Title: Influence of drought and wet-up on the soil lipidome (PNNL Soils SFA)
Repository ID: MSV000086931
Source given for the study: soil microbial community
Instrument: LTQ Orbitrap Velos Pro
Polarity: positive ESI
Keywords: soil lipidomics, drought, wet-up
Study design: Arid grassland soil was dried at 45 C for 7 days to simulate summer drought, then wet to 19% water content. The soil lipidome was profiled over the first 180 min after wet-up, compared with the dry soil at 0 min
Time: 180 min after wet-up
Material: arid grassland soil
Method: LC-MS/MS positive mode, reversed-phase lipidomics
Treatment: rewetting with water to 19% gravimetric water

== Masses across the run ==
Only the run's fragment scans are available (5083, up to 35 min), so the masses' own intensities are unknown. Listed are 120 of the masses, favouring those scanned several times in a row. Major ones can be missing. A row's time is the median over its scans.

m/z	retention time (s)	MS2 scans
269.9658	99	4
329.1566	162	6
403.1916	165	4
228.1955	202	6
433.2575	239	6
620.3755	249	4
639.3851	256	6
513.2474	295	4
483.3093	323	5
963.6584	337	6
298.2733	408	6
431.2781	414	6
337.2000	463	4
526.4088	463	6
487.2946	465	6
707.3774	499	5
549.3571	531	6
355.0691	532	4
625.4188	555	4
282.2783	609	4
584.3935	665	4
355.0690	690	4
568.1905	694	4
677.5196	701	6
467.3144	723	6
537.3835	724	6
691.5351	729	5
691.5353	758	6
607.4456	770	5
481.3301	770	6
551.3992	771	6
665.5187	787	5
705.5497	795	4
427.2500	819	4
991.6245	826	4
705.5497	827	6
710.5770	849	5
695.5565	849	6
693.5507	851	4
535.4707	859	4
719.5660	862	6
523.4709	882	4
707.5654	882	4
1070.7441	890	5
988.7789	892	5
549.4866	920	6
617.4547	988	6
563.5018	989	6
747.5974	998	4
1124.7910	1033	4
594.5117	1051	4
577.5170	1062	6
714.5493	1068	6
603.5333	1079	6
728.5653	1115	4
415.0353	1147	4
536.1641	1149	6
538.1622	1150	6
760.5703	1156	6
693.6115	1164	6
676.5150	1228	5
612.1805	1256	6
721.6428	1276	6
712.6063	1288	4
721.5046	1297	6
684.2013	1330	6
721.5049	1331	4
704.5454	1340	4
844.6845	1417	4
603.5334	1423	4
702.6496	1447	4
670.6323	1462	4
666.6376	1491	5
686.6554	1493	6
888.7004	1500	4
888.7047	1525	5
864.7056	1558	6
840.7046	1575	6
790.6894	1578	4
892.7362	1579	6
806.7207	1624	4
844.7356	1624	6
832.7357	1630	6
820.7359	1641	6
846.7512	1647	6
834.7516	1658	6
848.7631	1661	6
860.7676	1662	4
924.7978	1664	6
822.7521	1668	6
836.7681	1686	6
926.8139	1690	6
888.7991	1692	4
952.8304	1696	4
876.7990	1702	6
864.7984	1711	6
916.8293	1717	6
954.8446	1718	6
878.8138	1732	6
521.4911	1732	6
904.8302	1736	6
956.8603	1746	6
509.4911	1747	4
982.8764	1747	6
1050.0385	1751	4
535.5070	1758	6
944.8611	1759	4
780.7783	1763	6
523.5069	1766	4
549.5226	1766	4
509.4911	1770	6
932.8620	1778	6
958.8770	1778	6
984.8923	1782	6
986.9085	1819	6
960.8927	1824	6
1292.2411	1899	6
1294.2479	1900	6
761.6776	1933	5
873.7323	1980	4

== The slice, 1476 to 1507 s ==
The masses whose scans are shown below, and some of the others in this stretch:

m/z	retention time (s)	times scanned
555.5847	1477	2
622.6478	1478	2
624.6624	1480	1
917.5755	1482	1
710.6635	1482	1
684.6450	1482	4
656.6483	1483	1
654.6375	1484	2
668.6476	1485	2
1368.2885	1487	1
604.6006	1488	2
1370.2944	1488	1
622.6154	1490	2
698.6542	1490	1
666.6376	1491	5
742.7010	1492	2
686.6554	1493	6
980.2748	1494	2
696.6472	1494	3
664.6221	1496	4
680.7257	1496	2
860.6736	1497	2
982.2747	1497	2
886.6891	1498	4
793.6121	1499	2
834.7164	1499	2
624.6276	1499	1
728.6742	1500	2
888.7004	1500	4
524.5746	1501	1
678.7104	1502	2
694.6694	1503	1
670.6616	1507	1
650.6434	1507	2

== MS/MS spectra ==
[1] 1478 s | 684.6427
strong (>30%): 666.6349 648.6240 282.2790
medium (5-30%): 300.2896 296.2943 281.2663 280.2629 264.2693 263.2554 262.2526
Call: Precursor loses H2O to 666.6349, 2 H2O to 648.6240.

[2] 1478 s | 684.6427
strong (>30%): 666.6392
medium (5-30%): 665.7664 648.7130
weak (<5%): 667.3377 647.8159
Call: Reads as inorganic or metal-containing ion.

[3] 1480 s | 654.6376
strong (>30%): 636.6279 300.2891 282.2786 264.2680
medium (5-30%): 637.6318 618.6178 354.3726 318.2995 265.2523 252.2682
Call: Probably Cer 41:0;O3, C41H83NO4, as [M+H]+.
Peak assignments: 252.2682 C17H34N+; 264.2680 C18H34N+; 265.2523 C18H33O+; 282.2786 C18H36NO+; 300.2891 C18H38NO2+; 318.2995 C18H40NO3+; 354.3726 C23H48NO+; 618.6178 C41H80NO2+ (loss of 2 H2O); 636.6279 C41H82NO3+ (loss of H2O)

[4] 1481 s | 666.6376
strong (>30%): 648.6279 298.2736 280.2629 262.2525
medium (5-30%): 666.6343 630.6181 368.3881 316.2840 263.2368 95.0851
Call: Ion formula C42H84NO4+; adduct and structure open. Class: Sphingolipids.
Peak assignments: 95.0851 C7H11+; 262.2525 C18H32N+; 263.2368 C18H31O+; 280.2629 C18H34NO+; 298.2736 C18H36NO2+; 316.2840 C18H38NO3+; 368.3881 C24H50NO+; 630.6181 C42H80NO2+ (loss of 2 H2O); 648.6279 C42H82NO3+ (loss of H2O); 666.6343 C42H84NO4+ precursor

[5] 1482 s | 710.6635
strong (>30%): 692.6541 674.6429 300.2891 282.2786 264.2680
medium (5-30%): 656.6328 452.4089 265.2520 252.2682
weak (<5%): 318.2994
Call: Tentatively the lipid Cer 44:1;O4 (C44H87NO5, [M+H]+).
Peak assignments: 252.2682 C17H34N+; 264.2680 C18H34N+; 265.2520 C18H33O+; 282.2786 C18H36NO+; 300.2891 C18H38NO2+; 318.2994 C18H40NO3+; 452.4089 C28H54NO3+; 656.6328 C44H82NO2+ (loss of 3 H2O); 674.6429 C44H84NO3+ (loss of 2 H2O); 692.6541 C44H86NO4+ (loss of H2O)

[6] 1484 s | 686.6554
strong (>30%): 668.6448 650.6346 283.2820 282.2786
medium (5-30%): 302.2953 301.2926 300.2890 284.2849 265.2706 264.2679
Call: Ion formula probably C42H86NO5+. The selected precursor is its M+2 isotope peak.

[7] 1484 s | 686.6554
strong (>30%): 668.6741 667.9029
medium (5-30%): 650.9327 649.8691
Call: Ion formula probably C42H86NO5+. The selected precursor is its M+2 isotope peak.

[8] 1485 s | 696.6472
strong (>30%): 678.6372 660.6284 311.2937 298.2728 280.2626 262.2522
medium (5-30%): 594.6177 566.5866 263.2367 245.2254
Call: C43H86NO5+; most likely C43H85NO5 as [M+H]+. No structure assigned.
Peak assignments: 245.2254 C18H29+; 262.2522 C18H32N+; 263.2367 C18H31O+; 280.2626 C18H34NO+; 298.2728 C18H36NO2+; 311.2937 C20H39O2+; 566.5866 C37H76NO2+ (loss of C6H10O3); 594.6177 C39H80NO2+ (loss of C4H6O3); 660.6284 C43H82NO3+ (loss of 2 H2O); 678.6372 C43H84NO4+ (loss of H2O)

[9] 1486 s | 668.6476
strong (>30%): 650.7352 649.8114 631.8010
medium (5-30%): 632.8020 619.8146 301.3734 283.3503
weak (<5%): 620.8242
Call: Reads as inorganic or metal-containing ion.

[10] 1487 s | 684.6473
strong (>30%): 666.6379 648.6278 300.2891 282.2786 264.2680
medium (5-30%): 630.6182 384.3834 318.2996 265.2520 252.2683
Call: C42H86NO5+; most likely C42H85NO5 as [M+H]+. No structure assigned.
Peak assignments: 252.2683 C17H34N+; 264.2680 C18H34N+; 265.2520 C18H33O+; 282.2786 C18H36NO+; 300.2891 C18H38NO2+; 318.2996 C18H40NO3+; 384.3834 C24H50NO2+; 630.6182 C42H80NO2+ (loss of 3 H2O); 648.6278 C42H82NO3+ (loss of 2 H2O); 666.6379 C42H84NO4+ (loss of H2O)

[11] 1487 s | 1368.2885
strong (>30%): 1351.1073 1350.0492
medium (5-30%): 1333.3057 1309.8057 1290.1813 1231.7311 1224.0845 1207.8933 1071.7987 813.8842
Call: Ion formula C84H171N2O10+; adduct and structure open. Another ion of the same compound would help confirm this. Some main peaks are unassigned, so the spectrum may be mixed.

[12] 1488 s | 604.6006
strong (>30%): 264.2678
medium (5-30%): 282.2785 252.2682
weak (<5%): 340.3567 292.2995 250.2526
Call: Fragments are those of a ceramide. Mass fits Cer 18:1;O2/22:0, C40H79NO3, as [M+H-H2O]+.
Peak assignments: 250.2526 C17H32N+; 252.2682 C17H34N+; 264.2678 C18H34N+; 282.2785 C18H36NO+

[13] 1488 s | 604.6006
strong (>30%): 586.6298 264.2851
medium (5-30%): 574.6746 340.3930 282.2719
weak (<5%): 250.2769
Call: Ion formula C40H78NO2+; adduct and structure open. This scan alone may not settle the call. Some main peaks are unassigned, so the spectrum may be mixed.

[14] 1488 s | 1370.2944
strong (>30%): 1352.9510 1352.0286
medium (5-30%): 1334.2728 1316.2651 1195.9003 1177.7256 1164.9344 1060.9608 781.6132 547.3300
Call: Precursor loses 2 H2O to 1334.2728, 3 H2O to 1316.2651.

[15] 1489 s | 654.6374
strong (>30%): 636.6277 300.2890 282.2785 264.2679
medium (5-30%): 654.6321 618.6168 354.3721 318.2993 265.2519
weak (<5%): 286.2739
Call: Probably Cer 41:0;O3, C41H83NO4, as [M+H]+.
Peak assignments: 264.2679 C18H34N+; 265.2519 C18H33O+; 282.2785 C18H36NO+; 286.2739 C17H36NO2+; 300.2890 C18H38NO2+; 318.2993 C18H40NO3+; 354.3721 C23H48NO+; 618.6168 C41H80NO2+ (loss of 2 H2O); 636.6277 C41H82NO3+ (loss of H2O); 654.6321 C41H84NO4+ precursor

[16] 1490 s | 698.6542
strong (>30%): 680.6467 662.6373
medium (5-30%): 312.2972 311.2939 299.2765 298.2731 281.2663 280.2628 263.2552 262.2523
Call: Ion formula probably C43H86NO5+. The selected precursor is its M+2 isotope peak.

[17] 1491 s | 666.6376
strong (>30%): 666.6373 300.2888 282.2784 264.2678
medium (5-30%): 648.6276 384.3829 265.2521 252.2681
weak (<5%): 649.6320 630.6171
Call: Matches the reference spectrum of Cer 42:1;O3: C42H83NO4, ion [M+H]+.
Peak assignments: 252.2681 C17H34N+; 264.2678 C18H34N+; 265.2521 C18H33O+; 282.2784 C18H36NO+; 300.2888 C18H38NO2+; 384.3829 C24H50NO2+; 630.6171 C42H80NO2+ (loss of 2 H2O); 648.6276 C42H82NO3+ (loss of H2O); 666.6373 C42H84NO4+ precursor

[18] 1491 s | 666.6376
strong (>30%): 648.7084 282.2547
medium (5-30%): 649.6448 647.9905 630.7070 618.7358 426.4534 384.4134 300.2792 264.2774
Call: Ion formula probably C42H84NO4+. This scan alone may not settle the call. Some main peaks are unassigned, so the spectrum may be mixed.

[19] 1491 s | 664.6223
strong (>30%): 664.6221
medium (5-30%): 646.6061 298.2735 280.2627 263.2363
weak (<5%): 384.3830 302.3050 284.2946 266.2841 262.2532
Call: Ion formula C42H82NO4+; adduct and structure open.
Peak assignments: 262.2532 C18H32N+; 263.2363 C18H31O+; 266.2841 C18H36N+; 280.2627 C18H34NO+; 284.2946 C18H38NO+; 298.2735 C18H36NO2+; 302.3050 C18H40NO2+; 384.3830 C24H50NO2+; 664.6221 C42H82NO4+ precursor

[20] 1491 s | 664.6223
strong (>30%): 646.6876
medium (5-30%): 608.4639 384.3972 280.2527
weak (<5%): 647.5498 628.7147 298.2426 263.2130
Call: Ion formula C42H82NO4+; adduct and structure open. This scan alone may not settle the call. Some main peaks are unassigned, so the spectrum may be mixed.

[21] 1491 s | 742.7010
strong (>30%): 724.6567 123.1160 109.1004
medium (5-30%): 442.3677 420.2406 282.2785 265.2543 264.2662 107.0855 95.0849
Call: Low-mass fragments fit 123.1160 C9H15+, 109.1004 C8H13+, 107.0855 C8H11+, 95.0849 C7H11+.

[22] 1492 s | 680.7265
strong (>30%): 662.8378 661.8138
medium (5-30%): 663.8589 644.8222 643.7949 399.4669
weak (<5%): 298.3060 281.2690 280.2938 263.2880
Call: Reads as inorganic or metal-containing ion.

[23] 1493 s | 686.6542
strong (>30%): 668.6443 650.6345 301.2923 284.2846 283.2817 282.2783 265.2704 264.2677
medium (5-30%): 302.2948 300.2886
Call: Ion formula probably C42H86NO5+. The selected precursor is its M+2 isotope peak.

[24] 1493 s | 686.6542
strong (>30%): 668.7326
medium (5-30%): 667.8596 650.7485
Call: Ion formula C42H86NO5+; adduct and structure open. The selected precursor is its M+2 isotope peak.

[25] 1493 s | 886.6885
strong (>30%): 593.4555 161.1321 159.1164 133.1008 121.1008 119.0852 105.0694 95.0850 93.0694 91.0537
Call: Lipid: TG 54:11 (C57H88O6, [M+NH4]+).
Peak assignments: 91.0537 C7H7+; 93.0694 C7H9+; 95.0850 C7H11+; 105.0694 C8H9+; 119.0852 C9H11+; 121.1008 C9H13+; 133.1008 C10H13+; 159.1164 C12H15+; 161.1321 C12H17+; 593.4555 C39H61O4+

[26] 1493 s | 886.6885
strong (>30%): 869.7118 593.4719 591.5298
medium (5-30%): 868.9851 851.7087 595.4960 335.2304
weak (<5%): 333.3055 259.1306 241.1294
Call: Ion formula probably C57H92NO6+.

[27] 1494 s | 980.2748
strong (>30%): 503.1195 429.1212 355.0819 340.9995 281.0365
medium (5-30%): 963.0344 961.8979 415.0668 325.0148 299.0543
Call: Reads as siloxane background ion. This scan alone may not settle the call.

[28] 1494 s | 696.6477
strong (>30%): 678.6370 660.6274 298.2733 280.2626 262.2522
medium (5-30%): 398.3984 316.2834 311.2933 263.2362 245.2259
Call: C43H86NO5+; most likely C43H85NO5 as [M+H]+. No structure assigned.
Peak assignments: 245.2259 C18H29+; 262.2522 C18H32N+; 263.2362 C18H31O+; 280.2626 C18H34NO+; 298.2733 C18H36NO2+; 311.2933 C20H39O2+; 316.2834 C18H38NO3+; 398.3984 C25H52NO2+; 660.6274 C43H82NO3+ (loss of 2 H2O); 678.6370 C43H84NO4+ (loss of H2O)

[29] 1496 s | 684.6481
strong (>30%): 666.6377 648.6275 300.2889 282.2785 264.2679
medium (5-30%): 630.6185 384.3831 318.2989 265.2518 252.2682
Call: C42H86NO5+; most likely C42H85NO5 as [M+H]+. No structure assigned.
Peak assignments: 252.2682 C17H34N+; 264.2679 C18H34N+; 265.2518 C18H33O+; 282.2785 C18H36NO+; 300.2889 C18H38NO2+; 318.2989 C18H40NO3+; 384.3831 C24H50NO2+; 630.6185 C42H80NO2+ (loss of 3 H2O); 648.6275 C42H82NO3+ (loss of 2 H2O); 666.6377 C42H84NO4+ (loss of H2O)

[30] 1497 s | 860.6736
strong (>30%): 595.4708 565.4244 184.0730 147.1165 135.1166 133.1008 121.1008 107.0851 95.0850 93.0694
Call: triacylglycerol; TG 52:10; C55H86O6; [M+NH4]+.
Peak assignments: 93.0694 C7H9+; 95.0850 C7H11+; 107.0851 C8H11+; 121.1008 C9H13+; 133.1008 C10H13+; 135.1166 C10H15+; 147.1165 C11H15+; 565.4244 C37H57O4+; 595.4708 C39H63O4+

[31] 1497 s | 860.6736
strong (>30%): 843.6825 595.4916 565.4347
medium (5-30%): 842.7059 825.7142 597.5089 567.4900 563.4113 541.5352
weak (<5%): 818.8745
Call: Ion formula probably C55H90NO6+.
Peak assignments: 541.5352 C38H69O+; 565.4347 C33H59NO6+•; 567.4900 C42H63+; 595.4916 C36H67O6+; 597.5089 C36H69O6+

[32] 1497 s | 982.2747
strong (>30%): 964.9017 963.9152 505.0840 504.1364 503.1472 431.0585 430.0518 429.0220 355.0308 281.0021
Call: Reads as siloxane background ion. This scan alone may not settle the call.

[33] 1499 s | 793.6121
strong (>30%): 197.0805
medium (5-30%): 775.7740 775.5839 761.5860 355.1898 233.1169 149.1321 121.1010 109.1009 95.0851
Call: Precursor loses CH4O to 761.5860. Low-mass fragments fit 149.1321 C11H17+, 121.1010 C9H13+, 109.1009 C8H13+, 95.0851 C7H11+.

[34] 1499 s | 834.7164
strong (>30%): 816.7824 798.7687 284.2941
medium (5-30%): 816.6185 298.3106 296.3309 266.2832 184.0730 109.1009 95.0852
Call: Low-mass fragments fit 109.1009 C8H13+, 95.0852 C7H11+.

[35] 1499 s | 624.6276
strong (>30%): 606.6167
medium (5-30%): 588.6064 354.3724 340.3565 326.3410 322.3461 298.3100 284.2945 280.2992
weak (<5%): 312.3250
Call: C40H82NO3+; most likely C40H81NO3 as [M+H]+. No structure assigned. Class: Sphingolipids.
Peak assignments: 280.2992 C19H38N+; 284.2945 C18H38NO+; 298.3100 C19H40NO+; 322.3461 C22H44N+; 326.3410 C21H44NO+; 340.3565 C22H46NO+; 354.3724 C23H48NO+; 588.6064 C40H78NO+ (loss of 2 H2O); 606.6167 C40H80NO2+ (loss of H2O)

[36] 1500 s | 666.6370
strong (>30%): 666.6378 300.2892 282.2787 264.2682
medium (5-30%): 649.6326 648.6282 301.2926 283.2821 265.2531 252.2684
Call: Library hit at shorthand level: Cer 42:1;O3 | C42H83NO4 | [M+H]+. (ceramide).
Peak assignments: 252.2684 C17H34N+; 264.2682 C18H34N+; 265.2531 C18H33O+; 282.2787 C18H36NO+; 300.2892 C18H38NO2+; 648.6282 C42H82NO3+ (loss of H2O); 666.6378 C42H84NO4+ precursor

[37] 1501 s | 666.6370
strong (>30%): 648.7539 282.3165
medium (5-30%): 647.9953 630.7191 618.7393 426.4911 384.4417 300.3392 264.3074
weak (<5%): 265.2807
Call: Ion formula probably C42H84NO4+. Some main peaks are unassigned, so the spectrum may be mixed.

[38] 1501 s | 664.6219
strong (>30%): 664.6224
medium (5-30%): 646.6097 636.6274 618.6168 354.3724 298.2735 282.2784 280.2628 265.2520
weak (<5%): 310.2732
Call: Probably Cer 42:2;O3, C42H81NO4, as [M+H]+.
Peak assignments: 265.2520 C18H33O+; 280.2628 C18H34NO+; 282.2784 C18H36NO+; 298.2735 C18H36NO2+; 310.2732 C19H36NO2+; 354.3724 C23H48NO+; 618.6168 C41H80NO2+ (loss of CH2O2); 636.6274 C41H82NO3+ (loss of CO); 646.6097 C42H80NO3+ (loss of H2O); 664.6224 C42H82NO4+ precursor

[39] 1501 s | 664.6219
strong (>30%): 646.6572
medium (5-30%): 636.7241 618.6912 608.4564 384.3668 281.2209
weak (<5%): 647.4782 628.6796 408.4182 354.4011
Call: Ion formula C42H82NO4+; adduct and structure open. This scan alone may not settle the call. Some main peaks are unassigned, so the spectrum may be mixed.

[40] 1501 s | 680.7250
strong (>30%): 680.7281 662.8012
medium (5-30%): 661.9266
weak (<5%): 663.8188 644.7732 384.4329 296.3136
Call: Reads as inorganic or metal-containing ion.

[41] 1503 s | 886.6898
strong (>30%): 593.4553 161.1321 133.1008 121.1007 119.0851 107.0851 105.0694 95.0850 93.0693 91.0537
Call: Level 3: TG 54:11 | C57H88O6 | [M+NH4]+.
Peak assignments: 91.0537 C7H7+; 93.0693 C7H9+; 95.0850 C7H11+; 105.0694 C8H9+; 107.0851 C8H11+; 119.0851 C9H11+; 121.1007 C9H13+; 133.1008 C10H13+; 161.1321 C12H17+; 593.4553 C39H61O4+

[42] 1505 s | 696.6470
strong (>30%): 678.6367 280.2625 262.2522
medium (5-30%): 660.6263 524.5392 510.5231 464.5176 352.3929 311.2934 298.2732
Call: C43H86NO5+; most likely C43H85NO5 as [M+H]+. No structure assigned.
Peak assignments: 262.2522 C18H32N+; 280.2625 C18H34NO+; 298.2732 C18H36NO2+; 311.2934 C20H39O2+; 352.3929 C24H50N+; 464.5176 C32H66N+; 510.5231 C33H68NO2+ (loss of C10H18O3); 524.5392 C34H70NO2+ (loss of C9H16O3); 660.6263 C43H82NO3+ (loss of 2 H2O); 678.6367 C43H84NO4+ (loss of H2O)

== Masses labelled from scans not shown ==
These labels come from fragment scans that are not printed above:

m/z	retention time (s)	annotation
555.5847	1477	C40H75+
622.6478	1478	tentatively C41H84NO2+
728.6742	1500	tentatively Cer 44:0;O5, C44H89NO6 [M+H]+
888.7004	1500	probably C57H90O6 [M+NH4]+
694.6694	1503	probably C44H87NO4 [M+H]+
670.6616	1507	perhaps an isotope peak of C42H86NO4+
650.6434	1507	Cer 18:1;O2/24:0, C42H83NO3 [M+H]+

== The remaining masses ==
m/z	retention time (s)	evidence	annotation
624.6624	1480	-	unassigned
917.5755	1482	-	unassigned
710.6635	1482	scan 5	tentatively Cer 44:1;O4, C44H87NO5 [M+H]+
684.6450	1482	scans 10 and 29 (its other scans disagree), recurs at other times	probably C42H85NO5 [M+H]+ (perhaps background, or a peak's tail)
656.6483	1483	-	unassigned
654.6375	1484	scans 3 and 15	likely Cer 41:0;O3, C41H83NO4 [M+H]+
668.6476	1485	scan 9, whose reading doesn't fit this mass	unassigned
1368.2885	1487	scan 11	probably C84H171N2O10+ (the spectrum may be mixed)
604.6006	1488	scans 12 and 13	Cer 18:1;O2/22:0, C40H79NO3 [M+H-H2O]+
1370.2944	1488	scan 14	unassigned
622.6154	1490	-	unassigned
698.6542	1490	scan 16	perhaps an isotope peak of C43H86NO5+
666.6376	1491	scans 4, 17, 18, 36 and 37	putatively Cer 42:1;O3, C42H83NO4 [M+H]+
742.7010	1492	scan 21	unassigned
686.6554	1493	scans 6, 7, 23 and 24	perhaps an isotope peak of C42H86NO5+
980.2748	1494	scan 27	probably a siloxane background ion
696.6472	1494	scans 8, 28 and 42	probably C43H85NO5 [M+H]+
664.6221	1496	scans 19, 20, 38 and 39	likely Cer 42:2;O3, C42H81NO4 [M+H]+
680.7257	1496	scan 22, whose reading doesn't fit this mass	unassigned
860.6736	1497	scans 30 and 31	TG 52:10, C55H86O6 [M+NH4]+
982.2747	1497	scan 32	probably a siloxane background ion
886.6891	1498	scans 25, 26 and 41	TG 54:11, C57H88O6 [M+NH4]+
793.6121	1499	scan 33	unassigned
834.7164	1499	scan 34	unassigned
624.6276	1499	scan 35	probably C40H81NO3 [M+H]+
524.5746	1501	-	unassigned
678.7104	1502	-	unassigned